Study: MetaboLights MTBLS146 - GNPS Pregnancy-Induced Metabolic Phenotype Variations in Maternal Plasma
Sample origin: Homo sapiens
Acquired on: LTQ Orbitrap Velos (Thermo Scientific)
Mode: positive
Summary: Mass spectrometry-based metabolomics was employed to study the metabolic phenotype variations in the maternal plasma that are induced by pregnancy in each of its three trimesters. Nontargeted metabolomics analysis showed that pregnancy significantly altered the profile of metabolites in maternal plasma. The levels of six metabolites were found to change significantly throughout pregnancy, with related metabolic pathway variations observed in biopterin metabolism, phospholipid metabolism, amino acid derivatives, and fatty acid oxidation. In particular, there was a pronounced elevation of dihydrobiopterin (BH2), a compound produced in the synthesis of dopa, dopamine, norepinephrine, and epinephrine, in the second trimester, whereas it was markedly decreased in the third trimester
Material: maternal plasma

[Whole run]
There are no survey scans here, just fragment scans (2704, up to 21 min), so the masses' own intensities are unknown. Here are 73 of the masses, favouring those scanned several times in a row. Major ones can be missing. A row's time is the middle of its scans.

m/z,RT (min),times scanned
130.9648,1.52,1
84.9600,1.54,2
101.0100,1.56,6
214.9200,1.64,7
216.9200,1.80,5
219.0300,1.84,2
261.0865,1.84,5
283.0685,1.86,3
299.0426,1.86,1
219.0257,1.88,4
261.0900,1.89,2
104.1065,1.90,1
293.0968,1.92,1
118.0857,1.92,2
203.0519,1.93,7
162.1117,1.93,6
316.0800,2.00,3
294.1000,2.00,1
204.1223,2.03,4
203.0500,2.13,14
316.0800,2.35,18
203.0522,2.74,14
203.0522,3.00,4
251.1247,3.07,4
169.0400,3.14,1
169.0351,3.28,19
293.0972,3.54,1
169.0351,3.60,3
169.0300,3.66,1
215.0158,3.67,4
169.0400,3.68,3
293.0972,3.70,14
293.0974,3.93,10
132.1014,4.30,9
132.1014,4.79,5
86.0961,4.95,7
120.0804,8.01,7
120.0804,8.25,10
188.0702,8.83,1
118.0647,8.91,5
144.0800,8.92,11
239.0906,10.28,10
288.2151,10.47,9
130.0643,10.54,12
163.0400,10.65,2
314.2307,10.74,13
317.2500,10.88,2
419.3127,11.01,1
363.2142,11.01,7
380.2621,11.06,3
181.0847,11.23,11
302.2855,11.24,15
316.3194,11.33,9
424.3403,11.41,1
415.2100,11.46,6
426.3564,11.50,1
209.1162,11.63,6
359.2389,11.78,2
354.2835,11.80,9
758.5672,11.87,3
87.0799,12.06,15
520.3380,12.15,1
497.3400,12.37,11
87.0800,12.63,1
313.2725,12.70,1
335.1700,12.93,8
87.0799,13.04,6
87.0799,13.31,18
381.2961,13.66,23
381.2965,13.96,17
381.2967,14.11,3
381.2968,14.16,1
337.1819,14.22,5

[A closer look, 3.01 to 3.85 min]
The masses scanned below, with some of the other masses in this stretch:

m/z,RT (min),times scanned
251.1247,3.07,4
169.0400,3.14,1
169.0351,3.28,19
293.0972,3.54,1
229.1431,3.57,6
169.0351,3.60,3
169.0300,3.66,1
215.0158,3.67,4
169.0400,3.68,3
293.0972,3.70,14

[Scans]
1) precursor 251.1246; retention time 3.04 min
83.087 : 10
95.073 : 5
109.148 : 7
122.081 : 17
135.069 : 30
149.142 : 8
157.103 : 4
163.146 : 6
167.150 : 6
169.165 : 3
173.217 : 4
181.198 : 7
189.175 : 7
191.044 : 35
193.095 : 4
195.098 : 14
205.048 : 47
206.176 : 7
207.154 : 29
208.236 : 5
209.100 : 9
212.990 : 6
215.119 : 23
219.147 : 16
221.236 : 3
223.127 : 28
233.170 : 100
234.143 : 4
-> Best ion formula, uncertain: C12H20NaO4+. This ion alone may not settle the call. Some main peaks are unassigned, so the spectrum may be mixed.

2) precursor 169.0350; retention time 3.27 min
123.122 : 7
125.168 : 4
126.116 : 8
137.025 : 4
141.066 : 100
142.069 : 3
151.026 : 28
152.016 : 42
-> The ion is C5H5N4O3+. A better scan would help confirm this. Some main peaks are unassigned, so the spectrum may be mixed.

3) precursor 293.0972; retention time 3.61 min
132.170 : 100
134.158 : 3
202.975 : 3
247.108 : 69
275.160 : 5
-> Reads as metal adduct ion. Confidence 0.81.

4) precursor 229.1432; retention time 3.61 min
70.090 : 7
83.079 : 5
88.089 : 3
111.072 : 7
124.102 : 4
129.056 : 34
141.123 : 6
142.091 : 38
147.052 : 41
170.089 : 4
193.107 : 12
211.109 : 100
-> Best ion formula, uncertain: C12H21O4+. A better scan would help confirm this. Some main peaks are unassigned, so the spectrum may be mixed.

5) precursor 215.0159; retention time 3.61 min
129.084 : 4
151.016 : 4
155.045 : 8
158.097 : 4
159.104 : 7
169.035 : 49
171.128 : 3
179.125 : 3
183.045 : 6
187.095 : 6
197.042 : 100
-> Best ion formula, uncertain: C6H8NaO7+. A better scan would help confirm this. Some main peaks are unassigned, so the spectrum may be mixed.

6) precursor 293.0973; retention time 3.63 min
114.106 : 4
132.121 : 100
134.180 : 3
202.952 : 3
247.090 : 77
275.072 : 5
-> Best ion formula, uncertain: C10H17N2O8+. This ion alone may not settle the call. Some main peaks are unassigned, so the spectrum may be mixed.

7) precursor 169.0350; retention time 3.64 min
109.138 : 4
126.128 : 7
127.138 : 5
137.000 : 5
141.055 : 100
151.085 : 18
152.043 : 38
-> Best ion formula, uncertain: C5H5N4O3+. A better scan would help confirm this. Some main peaks are unassigned, so the spectrum may be mixed.

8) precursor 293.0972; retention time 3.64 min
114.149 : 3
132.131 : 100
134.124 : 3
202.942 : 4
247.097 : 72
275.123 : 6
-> Best ion formula, uncertain: C10H17N2O8+. This ion alone may not settle the call. Some main peaks are unassigned, so the spectrum may be mixed.

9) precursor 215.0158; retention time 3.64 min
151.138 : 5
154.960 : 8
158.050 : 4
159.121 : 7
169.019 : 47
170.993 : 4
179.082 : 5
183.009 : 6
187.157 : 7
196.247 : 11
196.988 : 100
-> The ion is C6H8NaO7+. A better scan would help confirm this. Some main peaks are unassigned, so the spectrum may be mixed.

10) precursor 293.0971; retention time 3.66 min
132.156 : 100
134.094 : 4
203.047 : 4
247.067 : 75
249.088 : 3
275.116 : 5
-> Best ion formula, uncertain: C10H17N2O8+. This ion alone may not settle the call. Some main peaks are unassigned, so the spectrum may be mixed.

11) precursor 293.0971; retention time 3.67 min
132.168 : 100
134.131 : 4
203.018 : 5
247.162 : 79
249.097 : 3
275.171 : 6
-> Reads as metal adduct ion. A better scan would help confirm this. Confidence 0.79.

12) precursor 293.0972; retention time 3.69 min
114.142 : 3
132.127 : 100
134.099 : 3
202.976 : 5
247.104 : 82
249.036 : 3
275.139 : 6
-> Reads as metal adduct ion. A better scan would help confirm this. Confidence 0.78.

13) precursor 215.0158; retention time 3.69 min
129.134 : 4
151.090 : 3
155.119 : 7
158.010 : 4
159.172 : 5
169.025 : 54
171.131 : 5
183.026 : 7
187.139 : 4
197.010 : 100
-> The ion is C6H8NaO7+. A better scan would help confirm this. Some main peaks are unassigned, so the spectrum may be mixed.

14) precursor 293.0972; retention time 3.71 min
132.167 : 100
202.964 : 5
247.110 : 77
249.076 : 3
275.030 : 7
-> Reads as metal adduct ion. A better scan would help confirm this. Confidence 0.68.

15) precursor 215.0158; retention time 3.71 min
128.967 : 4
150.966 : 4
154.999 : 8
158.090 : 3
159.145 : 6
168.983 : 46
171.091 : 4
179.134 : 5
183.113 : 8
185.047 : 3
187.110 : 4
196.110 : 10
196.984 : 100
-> The ion is C6H8NaO7+. A better scan would help confirm this. Some main peaks are unassigned, so the spectrum may be mixed.

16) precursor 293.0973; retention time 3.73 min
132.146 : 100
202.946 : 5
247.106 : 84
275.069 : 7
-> Reads as metal adduct ion. A better scan would help confirm this. Confidence 0.81.

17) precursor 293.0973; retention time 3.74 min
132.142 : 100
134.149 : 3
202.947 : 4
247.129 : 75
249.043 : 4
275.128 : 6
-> Best ion formula, uncertain: C10H17N2O8+. This ion alone may not settle the call. Some main peaks are unassigned, so the spectrum may be mixed.

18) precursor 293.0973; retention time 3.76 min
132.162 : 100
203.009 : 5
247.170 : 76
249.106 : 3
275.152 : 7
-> Best ion formula, uncertain: C10H17N2O8+. This ion alone may not settle the call. Some main peaks are unassigned, so the spectrum may be mixed.

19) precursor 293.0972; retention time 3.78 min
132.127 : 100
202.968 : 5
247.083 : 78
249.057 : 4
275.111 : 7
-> Best ion formula, uncertain: C10H17N2O8+. This ion alone may not settle the call.

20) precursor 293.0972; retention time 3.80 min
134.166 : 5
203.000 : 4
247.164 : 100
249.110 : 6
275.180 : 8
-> Best ion formula, uncertain: C10H17N2O8+. This ion alone may not settle the call. Some main peaks are unassigned, so the spectrum may be mixed.

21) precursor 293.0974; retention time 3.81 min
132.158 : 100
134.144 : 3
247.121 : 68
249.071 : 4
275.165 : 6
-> Best ion formula, uncertain: C10H17N2O8+. This ion alone may not settle the call. Some main peaks are unassigned, so the spectrum may be mixed.

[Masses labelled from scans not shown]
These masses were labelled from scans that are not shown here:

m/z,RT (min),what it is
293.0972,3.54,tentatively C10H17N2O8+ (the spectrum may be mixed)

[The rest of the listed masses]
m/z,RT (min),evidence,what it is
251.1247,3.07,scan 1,tentatively C12H20NaO4+ (the spectrum may be mixed)
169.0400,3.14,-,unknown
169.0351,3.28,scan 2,probably C5H5N4O3+ (the spectrum may be mixed)
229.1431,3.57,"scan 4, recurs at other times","tentatively C12H21O4+ (the spectrum may be mixed) (perhaps background, or a peak's tail)"
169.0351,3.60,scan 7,tentatively C5H5N4O3+ (the spectrum may be mixed)
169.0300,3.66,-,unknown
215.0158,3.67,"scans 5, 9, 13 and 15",tentatively C6H8NaO7+ (the spectrum may be mixed)
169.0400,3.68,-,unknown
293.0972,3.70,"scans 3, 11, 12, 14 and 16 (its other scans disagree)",probably a metal adduct ion